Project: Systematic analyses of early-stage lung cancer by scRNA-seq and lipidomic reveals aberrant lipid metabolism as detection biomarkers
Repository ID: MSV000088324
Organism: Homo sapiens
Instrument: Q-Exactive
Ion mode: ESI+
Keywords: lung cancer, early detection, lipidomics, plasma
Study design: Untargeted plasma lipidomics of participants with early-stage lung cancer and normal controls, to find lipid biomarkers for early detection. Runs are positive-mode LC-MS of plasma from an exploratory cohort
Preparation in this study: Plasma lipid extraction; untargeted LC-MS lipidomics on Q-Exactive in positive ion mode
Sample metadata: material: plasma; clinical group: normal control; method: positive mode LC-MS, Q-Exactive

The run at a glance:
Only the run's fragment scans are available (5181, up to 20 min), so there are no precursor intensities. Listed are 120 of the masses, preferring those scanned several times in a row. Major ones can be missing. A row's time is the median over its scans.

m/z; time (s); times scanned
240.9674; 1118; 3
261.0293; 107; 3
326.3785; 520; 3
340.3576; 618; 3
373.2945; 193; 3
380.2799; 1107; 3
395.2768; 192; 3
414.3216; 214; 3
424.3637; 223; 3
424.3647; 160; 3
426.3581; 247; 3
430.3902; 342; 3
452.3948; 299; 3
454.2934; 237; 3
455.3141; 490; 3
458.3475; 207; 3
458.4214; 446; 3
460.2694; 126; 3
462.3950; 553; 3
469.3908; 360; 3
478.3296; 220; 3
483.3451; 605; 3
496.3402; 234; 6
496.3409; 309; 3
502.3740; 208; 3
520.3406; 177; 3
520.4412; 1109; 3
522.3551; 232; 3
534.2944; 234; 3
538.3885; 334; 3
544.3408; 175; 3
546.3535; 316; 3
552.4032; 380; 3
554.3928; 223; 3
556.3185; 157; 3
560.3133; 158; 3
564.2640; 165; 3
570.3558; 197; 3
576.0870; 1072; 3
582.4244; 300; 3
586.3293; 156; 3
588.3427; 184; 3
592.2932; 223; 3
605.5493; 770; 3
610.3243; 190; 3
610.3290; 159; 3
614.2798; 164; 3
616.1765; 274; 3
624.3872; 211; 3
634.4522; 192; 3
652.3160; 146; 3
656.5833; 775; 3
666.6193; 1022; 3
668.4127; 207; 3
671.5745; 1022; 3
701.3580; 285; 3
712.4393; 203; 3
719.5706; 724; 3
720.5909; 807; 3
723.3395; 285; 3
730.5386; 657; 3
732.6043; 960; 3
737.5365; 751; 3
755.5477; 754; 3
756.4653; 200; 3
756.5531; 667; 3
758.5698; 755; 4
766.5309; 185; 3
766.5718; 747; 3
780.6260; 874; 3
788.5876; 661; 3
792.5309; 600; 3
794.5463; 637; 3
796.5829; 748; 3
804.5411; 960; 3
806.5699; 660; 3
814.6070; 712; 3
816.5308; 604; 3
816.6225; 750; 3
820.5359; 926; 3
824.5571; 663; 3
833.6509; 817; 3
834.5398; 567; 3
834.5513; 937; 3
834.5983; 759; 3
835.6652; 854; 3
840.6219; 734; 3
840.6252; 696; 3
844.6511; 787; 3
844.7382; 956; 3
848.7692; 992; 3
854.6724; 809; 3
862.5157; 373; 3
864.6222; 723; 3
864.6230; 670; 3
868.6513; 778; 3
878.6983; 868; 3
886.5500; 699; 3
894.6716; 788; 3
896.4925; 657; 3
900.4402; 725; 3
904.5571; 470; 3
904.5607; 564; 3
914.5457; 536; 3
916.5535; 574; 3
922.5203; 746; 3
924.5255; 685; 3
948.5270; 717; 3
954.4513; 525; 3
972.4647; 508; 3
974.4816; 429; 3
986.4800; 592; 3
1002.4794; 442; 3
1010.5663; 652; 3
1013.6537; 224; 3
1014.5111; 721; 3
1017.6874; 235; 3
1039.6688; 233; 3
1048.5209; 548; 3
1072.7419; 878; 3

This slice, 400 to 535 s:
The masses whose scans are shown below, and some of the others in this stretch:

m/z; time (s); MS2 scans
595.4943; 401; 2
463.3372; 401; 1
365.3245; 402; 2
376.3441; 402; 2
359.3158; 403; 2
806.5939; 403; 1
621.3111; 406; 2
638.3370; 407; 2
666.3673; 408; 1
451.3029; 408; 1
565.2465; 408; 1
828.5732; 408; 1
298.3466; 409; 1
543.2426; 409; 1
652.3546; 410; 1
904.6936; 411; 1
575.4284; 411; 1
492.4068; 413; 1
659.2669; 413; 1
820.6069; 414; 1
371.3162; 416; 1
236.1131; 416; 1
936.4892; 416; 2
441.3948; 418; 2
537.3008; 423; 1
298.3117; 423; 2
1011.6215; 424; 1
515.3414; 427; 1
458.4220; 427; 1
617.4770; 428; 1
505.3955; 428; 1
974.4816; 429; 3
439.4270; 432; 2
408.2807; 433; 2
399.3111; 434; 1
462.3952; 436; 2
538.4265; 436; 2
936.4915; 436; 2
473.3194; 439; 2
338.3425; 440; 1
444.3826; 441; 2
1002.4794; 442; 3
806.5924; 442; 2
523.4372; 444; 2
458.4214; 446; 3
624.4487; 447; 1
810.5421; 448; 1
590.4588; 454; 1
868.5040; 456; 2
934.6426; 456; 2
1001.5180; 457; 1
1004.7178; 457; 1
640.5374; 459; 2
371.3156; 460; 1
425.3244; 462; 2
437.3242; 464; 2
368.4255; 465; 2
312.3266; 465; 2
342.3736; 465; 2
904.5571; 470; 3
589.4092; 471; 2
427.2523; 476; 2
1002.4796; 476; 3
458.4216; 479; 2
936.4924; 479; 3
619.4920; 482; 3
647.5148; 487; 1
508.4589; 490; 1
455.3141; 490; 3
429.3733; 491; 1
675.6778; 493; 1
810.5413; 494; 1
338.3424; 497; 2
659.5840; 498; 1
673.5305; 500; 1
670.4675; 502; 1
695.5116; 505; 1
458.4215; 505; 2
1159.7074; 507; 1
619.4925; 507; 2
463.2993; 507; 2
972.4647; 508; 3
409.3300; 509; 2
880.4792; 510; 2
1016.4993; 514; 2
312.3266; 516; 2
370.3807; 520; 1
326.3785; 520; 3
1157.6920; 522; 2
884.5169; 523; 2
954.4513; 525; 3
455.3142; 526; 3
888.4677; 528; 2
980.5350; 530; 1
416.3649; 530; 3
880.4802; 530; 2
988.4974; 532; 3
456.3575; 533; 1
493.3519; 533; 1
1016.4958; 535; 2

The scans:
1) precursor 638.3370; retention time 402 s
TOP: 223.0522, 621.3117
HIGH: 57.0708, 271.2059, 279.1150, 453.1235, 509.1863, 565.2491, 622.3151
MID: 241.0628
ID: [M+NH4]+ of C33H50O7P2; best candidate, uncertain: CC(C)(C)c1ccc(OP2OCC3(CO2)COP(=O)(Oc2ccc(C(C)(C)C)cc2C(C)(C)C)OC3)c(C(C)(C)C)c1.
Structure candidates for C33H50O7P2 [M+NH4]+, most likely first:
0.55 CC(C)(C)c1ccc(OP2OCC3(CO2)COP(=O)(Oc2ccc(C(C)(C)C)cc2C(C)(C)C)OC3)c(C(C)(C)C)c1
0.45 something else
Fragment ions:
57.0708: C4H9+
241.0628: C11H14O4P+
271.2059: C19H27O+
453.1235: C21H27O7P2+ (loss of C12H27N)
509.1863: C25H35O7P2+ (loss of C8H19N)
565.2491: C29H43O7P2+ (loss of C4H11N)
621.3117: C33H51O7P2+ (loss of NH3)

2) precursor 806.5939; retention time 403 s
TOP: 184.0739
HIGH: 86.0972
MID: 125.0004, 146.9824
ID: A weak lead: PC 35:1;O2, C43H84NO10P, [M+H]+.
Fragment ions:
86.0972: C5H12N+
125.0004: C2H6O4P+
184.0739: C5H15NO4P+

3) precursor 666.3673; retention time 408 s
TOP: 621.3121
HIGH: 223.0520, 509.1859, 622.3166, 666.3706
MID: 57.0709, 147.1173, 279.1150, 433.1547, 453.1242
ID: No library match. Formula: undetermined. Precursor loses C2H7N to 621.3121. Fragments with one fitting formula: 147.1173 C11H15+, 57.0709 C4H9+.

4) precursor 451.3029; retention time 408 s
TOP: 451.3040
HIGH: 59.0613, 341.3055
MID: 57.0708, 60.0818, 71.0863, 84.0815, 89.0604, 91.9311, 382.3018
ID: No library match. Formula: undetermined. Fragments with one fitting formula: 89.0604 C4H9O2+, 84.0815 C5H10N+, 71.0863 C5H11+, 60.0818 C3H10N+, 59.0613 C2H7N2+, 57.0708 C4H9+. Possible markers: 89.0604 (polyethylene glycol unit), 84.0815 (lysine or pipecolate immonium).

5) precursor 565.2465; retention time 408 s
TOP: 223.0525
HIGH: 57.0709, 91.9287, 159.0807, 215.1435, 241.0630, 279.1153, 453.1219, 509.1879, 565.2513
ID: Best ion formula, uncertain: C29H43O7P2+.
Fragment ions:
57.0709: C4H9+
159.0807: C11H11O+
215.1435: C15H19O+
241.0630: C11H14O4P+
453.1219: C21H27O7P2+ (loss of C8H16)
509.1879: C25H35O7P2+ (loss of C4H8)
565.2513: C29H43O7P2+ precursor

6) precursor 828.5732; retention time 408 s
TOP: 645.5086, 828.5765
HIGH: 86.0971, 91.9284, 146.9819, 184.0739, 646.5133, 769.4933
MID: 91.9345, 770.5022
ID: Elutes with scan 2, and the two masses fit one molecule, C43H84NO10P, as [M+H]+ there and [M+Na]+ here. A weak lead: PC 35:1;O2, C43H84NO10P, [M+Na]+.
Fragment ions:
86.0971: C5H12N+
146.9819: C2H5NaO4P+
770.5022: C39H74NNaO10P+ (loss of C4H10)
828.5765: C43H84NNaO10P+ precursor

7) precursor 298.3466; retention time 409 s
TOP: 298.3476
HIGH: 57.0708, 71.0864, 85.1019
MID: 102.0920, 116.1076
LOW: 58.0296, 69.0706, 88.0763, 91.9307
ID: Composition C20H44N+; not identified further.
Fragment ions:
57.0708: C4H9+
69.0706: C5H9+
71.0864: C5H11+
85.1019: C6H13+
298.3476: C20H44N+ precursor

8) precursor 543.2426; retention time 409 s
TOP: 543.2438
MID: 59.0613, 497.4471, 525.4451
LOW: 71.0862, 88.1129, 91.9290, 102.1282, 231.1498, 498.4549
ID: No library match. Formula: undetermined. Fragments with one fitting formula: 102.1282 C6H16N+, 88.1129 C5H14N+, 71.0862 C5H11+, 59.0613 C2H7N2+.

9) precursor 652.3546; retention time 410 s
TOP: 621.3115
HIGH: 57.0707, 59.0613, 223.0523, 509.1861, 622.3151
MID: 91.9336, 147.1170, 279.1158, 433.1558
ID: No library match. Formula: undetermined. Fragments with one fitting formula: 59.0613 C2H7N2+, 57.0707 C4H9+.

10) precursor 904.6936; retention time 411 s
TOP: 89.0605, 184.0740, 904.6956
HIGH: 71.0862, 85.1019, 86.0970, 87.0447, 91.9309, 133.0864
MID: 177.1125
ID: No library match. Formula: undetermined. Fragments with one fitting formula: 89.0605 C4H9O2+, 87.0447 C4H7O2+, 86.0970 C5H12N+, 85.1019 C6H13+, 71.0862 C5H11+. Possible markers: 89.0605 (polyethylene glycol unit).

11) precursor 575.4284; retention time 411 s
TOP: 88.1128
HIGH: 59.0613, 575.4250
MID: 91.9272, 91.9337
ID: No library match. Formula: undetermined. Fragments with one fitting formula: 88.1128 C5H14N+, 59.0613 C2H7N2+.

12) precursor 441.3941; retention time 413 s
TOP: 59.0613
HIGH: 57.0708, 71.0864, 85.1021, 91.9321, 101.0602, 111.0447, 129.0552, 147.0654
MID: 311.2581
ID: Ion C27H53O4+, likely [M+H]+ of C27H52O4; structure open.
Structure candidates for C27H52O4 [M+H]+, most likely first:
0.14 CCCCCCCCCCCCCOC(=O)CCCCC(=O)OCCCCCCCC (in silico)
0.86 something else
Fragment ions:
57.0708: C4H9+
71.0864: C5H11+
85.1021: C6H13+
101.0602: C5H9O2+
111.0447: C6H7O2+
129.0552: C6H9O3+
147.0654: C6H11O4+
311.2581: C19H35O3+ (loss of C8H18O)

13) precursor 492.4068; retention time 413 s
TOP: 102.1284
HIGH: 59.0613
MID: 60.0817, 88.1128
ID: Best ion formula, uncertain: C30H54NO4+.
Fragment ions:
60.0817: C3H10N+
88.1128: C5H14N+
102.1284: C6H16N+

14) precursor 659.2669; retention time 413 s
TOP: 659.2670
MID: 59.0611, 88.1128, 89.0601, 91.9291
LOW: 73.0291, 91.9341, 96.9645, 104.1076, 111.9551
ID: Best ion formula, uncertain: C33H50KO7P2+. This ion alone may not settle the call.

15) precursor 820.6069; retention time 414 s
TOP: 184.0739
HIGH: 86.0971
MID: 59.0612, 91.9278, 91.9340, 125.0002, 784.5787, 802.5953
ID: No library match. Formula: undetermined. Fragments with one fitting formula: 86.0971 C5H12N+, 59.0612 C2H7N2+.

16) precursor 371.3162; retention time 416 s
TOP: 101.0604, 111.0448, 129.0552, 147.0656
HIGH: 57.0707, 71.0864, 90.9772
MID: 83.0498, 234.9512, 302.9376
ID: C22H42O4, [M+H]+: Di(2-ethylhexyl) adipate or an isomer (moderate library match). C(CCC)C(CC)COC(=O)CCCCC(=O)OCC(CC)CCCC.
Fragment ions:
57.0707: C4H9+
71.0864: C5H11+
83.0498: C5H7O+
101.0604: C5H9O2+
111.0448: C6H7O2+
129.0552: C6H9O3+
147.0656: C6H11O4+

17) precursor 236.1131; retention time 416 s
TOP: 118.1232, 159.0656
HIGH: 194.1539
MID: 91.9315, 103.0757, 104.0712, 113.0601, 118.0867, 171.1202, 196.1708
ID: Composition C9H18NO6+; not identified further.
Fragment ions:
103.0757: C5H11O2+ (loss of C4H7NO4)
113.0601: C6H9O2+ (loss of C3H9NO4)
159.0656: C7H11O4+ (loss of C2H7NO2)

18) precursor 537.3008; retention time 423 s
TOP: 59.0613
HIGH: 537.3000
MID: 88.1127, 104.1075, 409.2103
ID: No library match. Formula: undetermined. Fragments with one fitting formula: 104.1075 C5H14NO+, 88.1127 C5H14N+, 59.0613 C2H7N2+.

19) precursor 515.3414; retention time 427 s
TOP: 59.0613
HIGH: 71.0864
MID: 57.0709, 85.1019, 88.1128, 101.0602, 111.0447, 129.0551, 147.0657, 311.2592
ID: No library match. Formula: undetermined. Fragments with one fitting formula: 85.1019 C6H13+, 71.0864 C5H11+, 59.0613 C2H7N2+, 57.0709 C4H9+.

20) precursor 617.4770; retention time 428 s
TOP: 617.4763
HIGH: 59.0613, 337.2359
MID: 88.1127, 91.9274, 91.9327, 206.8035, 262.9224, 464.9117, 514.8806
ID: Best ion formula, uncertain: C36H66NaO6+. A better scan would help confirm this.

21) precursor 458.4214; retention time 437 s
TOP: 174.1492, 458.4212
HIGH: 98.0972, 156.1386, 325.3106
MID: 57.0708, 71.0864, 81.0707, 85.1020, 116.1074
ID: Composition C27H56NO4+; not identified further.
Structure candidates for C27H55NO4 [M+H]+, most likely first:
0.12 CCCCCCCCCCCCCCCCCC(=O)OC(C)CN(CC(C)O)CC(C)O (in silico)
0.88 something else
Fragment ions:
57.0708: C4H9+
71.0864: C5H11+
81.0707: C6H9+
85.1020: C6H13+
98.0972: C6H12N+
116.1074: C6H14NO+
156.1386: C9H18NO+
174.1492: C9H20NO2+
325.3106: C21H41O2+ (loss of C6H15NO2)
458.4212: C27H56NO4+ precursor

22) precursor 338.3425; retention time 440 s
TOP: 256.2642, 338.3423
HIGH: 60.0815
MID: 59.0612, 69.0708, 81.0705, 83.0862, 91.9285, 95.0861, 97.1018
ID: Ion C22H44NO+, likely [M+H]+ of C22H43NO; structure open.
Fragment ions:
60.0815: C3H10N+
69.0708: C5H9+
81.0705: C6H9+
83.0862: C6H11+
95.0861: C7H11+
97.1018: C7H13+
256.2642: C16H34NO+ (loss of C6H10)
338.3423: C22H44NO+ precursor

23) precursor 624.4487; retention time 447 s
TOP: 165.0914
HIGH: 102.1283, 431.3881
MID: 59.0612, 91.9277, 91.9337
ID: Composition C35H62NO8+; not identified further.
Fragment ions:
165.0914: C10H13O2+
431.3881: C29H51O2+ (loss of C6H11NO6)

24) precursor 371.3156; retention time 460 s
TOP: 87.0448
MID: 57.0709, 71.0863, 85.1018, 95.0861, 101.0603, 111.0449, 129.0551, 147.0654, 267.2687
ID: Ion C22H43O4+, likely [M+H]+ of C22H42O4; structure open.
Fragment ions:
57.0709: C4H9+
71.0863: C5H11+
85.1018: C6H13+
87.0448: C4H7O2+
95.0861: C7H11+
101.0603: C5H9O2+
111.0449: C6H7O2+
129.0551: C6H9O3+
147.0654: C6H11O4+
267.2687: C18H35O+ (loss of C4H8O3)

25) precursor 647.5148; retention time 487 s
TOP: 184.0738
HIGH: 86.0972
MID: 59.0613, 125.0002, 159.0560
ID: Level 3: SM 30:1;O2 | C35H71N2O6P | [M+H]+.
Fragment ions:
59.0613: C2H7N2+
86.0972: C5H12N+
125.0002: C2H6O4P+
159.0560: C9H7N2O+
184.0738: C5H15NO4P+

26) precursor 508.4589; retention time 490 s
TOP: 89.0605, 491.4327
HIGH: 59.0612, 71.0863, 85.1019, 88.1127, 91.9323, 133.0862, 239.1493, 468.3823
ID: Composition C28H62NO6+; not identified further. Class: Organooxygen compounds.
Fragment ions:
71.0863: C5H11+
85.1019: C6H13+
239.1493: C10H23O6+
491.4327: C28H59O6+ (loss of NH3)

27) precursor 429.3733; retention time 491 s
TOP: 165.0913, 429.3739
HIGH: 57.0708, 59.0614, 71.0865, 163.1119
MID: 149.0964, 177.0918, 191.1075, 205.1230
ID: Composition C29H49O2+; not identified further.
Structure candidates for C29H48O2 [M+H]+, most likely first:
0.26 Cc1c(C)c2c(c(C)c1O)CCC(C)(C=CCC(C)CCCC(C)CCCC(C)C)O2
0.74 something else
Fragment ions:
57.0708: C4H9+
71.0865: C5H11+
149.0964: C10H13O+
163.1119: C11H15O+
165.0913: C10H13O2+
177.0918: C11H13O2+
191.1075: C12H15O2+
205.1230: C13H17O2+
429.3739: C29H49O2+ precursor

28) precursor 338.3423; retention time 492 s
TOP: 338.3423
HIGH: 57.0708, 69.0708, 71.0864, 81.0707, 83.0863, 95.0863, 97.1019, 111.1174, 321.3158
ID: Composition C22H44NO+; not identified further. Possibly formed in the source.
Fragment ions:
57.0708: C4H9+
69.0708: C5H9+
71.0864: C5H11+
81.0707: C6H9+
83.0863: C6H11+
95.0863: C7H11+
97.1019: C7H13+
111.1174: C8H15+
321.3158: C22H41O+ (loss of NH3)
338.3423: C22H44NO+ precursor

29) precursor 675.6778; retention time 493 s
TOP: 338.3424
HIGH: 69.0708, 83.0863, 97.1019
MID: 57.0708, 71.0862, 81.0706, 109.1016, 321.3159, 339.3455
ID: Composition C44H87N2O2+; not identified further.
Fragment ions:
57.0708: C4H9+
69.0708: C5H9+
71.0862: C5H11+
81.0706: C6H9+
83.0863: C6H11+
97.1019: C7H13+
109.1016: C8H13+
321.3159: C22H41O+
338.3424: C22H44NO+

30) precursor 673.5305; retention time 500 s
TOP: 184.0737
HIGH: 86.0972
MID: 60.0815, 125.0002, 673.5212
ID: Lipid: SM 32:2;O2 (C37H73N2O6P, [M+H]+). Only the total of carbons and double bonds is known.
Fragment ions:
60.0815: C3H10N+
86.0972: C5H12N+
125.0002: C2H6O4P+
184.0737: C5H15NO4P+

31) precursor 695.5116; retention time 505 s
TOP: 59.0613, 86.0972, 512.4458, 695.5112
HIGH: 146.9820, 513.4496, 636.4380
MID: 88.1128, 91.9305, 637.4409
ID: Comes out with scan 30, and together they fit one molecule, C37H73N2O6P, as [M+H]+ there and [M+Na]+ here. The ion is then C37H73N2NaO6P+.
Fragment ions:
59.0613: C2H7N2+
86.0972: C5H12N+
88.1128: C5H14N+
636.4380: C34H64NNaO6P+ (loss of C3H9N)
695.5112: C37H73N2NaO6P+ precursor

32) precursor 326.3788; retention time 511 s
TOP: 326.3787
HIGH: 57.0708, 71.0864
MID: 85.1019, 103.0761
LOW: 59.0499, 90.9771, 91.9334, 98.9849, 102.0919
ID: Composition C22H48N+; not identified further.
Fragment ions:
57.0708: C4H9+
71.0864: C5H11+
85.1019: C6H13+
326.3787: C22H48N+ precursor

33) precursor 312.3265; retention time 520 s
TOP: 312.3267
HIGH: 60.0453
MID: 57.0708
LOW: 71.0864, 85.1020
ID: Ion C20H42NO+, likely [M+H]+ of C20H41NO; structure open.
Structure candidates for C20H41NO [M+H]+, most likely first:
0.56 N-octadecylacetamide, CCCCCCCCCCCCCCCCCCNC(C)=O
0.44 something else
Fragment ions:
57.0708: C4H9+
60.0453: C2H6NO+
71.0864: C5H11+
85.1020: C6H13+
312.3267: C20H42NO+ precursor

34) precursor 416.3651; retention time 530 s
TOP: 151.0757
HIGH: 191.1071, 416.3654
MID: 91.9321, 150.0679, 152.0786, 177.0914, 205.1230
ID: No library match. Tentative formulas, best first: C26H46N3O+, score 0.12.

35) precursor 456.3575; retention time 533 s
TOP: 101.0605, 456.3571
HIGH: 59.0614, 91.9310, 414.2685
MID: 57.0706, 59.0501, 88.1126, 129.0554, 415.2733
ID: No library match. Formula: undetermined. Fragments with one fitting formula: 88.1126 C5H14N+, 59.0614 C2H7N2+, 59.0501 C3H7O+, 57.0706 C4H9+.

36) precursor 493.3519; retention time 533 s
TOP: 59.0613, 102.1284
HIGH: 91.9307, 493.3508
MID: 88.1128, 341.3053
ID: Composition C27H50NaO6+; not identified further. A better scan would help confirm this. Some main peaks are unassigned, so the spectrum may be mixed.

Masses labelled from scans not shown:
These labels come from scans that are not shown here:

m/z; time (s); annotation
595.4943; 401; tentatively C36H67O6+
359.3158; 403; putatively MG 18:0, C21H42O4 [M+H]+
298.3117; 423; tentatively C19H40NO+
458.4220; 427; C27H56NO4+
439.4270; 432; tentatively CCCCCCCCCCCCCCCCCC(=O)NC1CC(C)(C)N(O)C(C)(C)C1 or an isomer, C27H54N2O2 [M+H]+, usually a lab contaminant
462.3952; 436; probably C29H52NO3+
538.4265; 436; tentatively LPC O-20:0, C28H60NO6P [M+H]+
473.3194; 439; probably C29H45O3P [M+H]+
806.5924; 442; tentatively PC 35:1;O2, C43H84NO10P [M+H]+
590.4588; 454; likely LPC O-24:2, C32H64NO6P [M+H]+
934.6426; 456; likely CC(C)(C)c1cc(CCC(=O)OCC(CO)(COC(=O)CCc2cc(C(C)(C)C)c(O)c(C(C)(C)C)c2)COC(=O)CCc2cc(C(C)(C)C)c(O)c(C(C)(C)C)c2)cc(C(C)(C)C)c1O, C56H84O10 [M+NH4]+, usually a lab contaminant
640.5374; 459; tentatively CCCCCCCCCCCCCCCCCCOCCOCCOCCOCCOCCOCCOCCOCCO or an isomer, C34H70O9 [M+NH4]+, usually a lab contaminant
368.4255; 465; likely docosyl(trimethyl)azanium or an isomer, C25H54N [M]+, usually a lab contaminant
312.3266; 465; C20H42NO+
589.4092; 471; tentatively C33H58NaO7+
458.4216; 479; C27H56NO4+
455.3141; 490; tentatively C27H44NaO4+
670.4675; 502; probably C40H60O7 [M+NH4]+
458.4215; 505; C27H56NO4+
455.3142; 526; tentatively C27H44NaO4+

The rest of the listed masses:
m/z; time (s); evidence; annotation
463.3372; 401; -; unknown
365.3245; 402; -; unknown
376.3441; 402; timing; probably [M+NH4]+ of the molecule that gives 359.3158 (putatively MG 18:0)
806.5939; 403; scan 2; tentatively PC 35:1;O2, C43H84NO10P [M+H]+
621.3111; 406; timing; probably [M+H]+ of the molecule that gives 638.3370 (C33H50O7P2), usually a lab contaminant
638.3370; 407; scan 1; tentatively CC(C)(C)c1ccc(OP2OCC3(CO2)COP(=O)(Oc2ccc(C(C)(C)C)cc2C(C)(C)C)OC3)c(C(C)(C)C)c1, C33H50O7P2 [M+NH4]+, usually a lab contaminant
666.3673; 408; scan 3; unknown
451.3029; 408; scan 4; unknown
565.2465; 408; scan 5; tentatively C29H43O7P2+
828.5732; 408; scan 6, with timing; probably [M+Na]+ of the molecule that gives 806.5939 (tentatively PC 35:1;O2)
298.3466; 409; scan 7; C20H44N+
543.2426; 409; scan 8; unknown
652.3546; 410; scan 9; unknown
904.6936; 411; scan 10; unknown
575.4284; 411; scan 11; unknown
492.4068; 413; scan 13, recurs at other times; tentatively C30H54NO4+ (perhaps background, or a peak's tail)
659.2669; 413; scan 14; tentatively C33H50KO7P2+
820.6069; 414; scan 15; unknown
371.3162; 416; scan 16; tentatively Di(2-ethylhexyl) adipate or an isomer, C22H42O4 [M+H]+, usually a lab contaminant
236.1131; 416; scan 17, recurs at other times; C9H18NO6+ (perhaps background, or a peak's tail)
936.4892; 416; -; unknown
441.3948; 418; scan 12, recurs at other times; probably C27H52O4 [M+H]+ (perhaps background, or a peak's tail)
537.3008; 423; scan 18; unknown
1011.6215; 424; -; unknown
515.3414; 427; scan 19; unknown
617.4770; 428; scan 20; tentatively C36H66NaO6+
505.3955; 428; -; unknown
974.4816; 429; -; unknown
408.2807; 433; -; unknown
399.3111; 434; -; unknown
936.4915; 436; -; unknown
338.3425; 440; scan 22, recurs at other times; probably C22H43NO [M+H]+ (perhaps background, or a peak's tail)
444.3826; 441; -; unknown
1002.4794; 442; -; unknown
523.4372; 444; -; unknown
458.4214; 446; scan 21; C27H56NO4+
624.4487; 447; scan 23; C35H62NO8+
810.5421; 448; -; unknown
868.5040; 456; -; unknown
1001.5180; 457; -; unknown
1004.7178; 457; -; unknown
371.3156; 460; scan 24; probably C22H42O4 [M+H]+
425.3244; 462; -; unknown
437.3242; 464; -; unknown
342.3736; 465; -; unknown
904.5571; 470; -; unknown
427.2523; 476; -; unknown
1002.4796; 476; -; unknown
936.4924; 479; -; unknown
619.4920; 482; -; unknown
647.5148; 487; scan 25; SM 30:1;O2, C35H71N2O6P [M+H]+
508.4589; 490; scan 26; C28H62NO6+
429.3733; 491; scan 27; C29H49O2+
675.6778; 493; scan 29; C44H87N2O2+
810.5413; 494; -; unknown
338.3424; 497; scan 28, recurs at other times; C22H44NO+ (perhaps background, or a peak's tail)
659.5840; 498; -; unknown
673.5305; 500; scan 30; SM 32:2;O2, C37H73N2O6P [M+H]+
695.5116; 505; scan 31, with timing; probably [M+Na]+ of the molecule that gives 673.5305 (SM 32:2;O2)
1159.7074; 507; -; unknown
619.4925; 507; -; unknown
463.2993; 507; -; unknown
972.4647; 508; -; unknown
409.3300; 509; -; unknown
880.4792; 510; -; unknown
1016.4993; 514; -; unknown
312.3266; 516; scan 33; probably C20H41NO [M+H]+
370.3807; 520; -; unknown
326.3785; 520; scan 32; C22H48N+
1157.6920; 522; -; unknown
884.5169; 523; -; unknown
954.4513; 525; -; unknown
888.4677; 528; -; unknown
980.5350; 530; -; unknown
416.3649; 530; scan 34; unknown
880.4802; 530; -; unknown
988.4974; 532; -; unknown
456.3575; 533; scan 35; unknown
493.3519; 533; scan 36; probably C27H50NaO6+ (the spectrum may be mixed)
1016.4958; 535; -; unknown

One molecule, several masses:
- At 403 s, 2 masses probably come from one molecule, putatively MG 18:0 (C21H42O4): 359.3158 [M+H]+ and 376.3441 [M+NH4]+.
- At 403 s, 2 masses probably come from one molecule, tentatively PC 35:1;O2 (C43H84NO10P): 806.5939 [M+H]+ and 828.5732 [M+Na]+.
- At 407 s, 2 masses probably come from one molecule, tentatively CC(C)(C)c1ccc(OP2OCC3(CO2)COP(=O)(Oc2ccc(C(C)(C)C)cc2C(C)(C)C)OC3)c(C(C)(C)C)c1 (C33H50O7P2), usually a lab contaminant: 638.3370 [M+NH4]+ and 621.3111 [M+H]+.
- At 500 s, 2 masses probably come from one molecule, SM 32:2;O2 (C37H73N2O6P): 673.5305 [M+H]+ and 695.5116 [M+Na]+.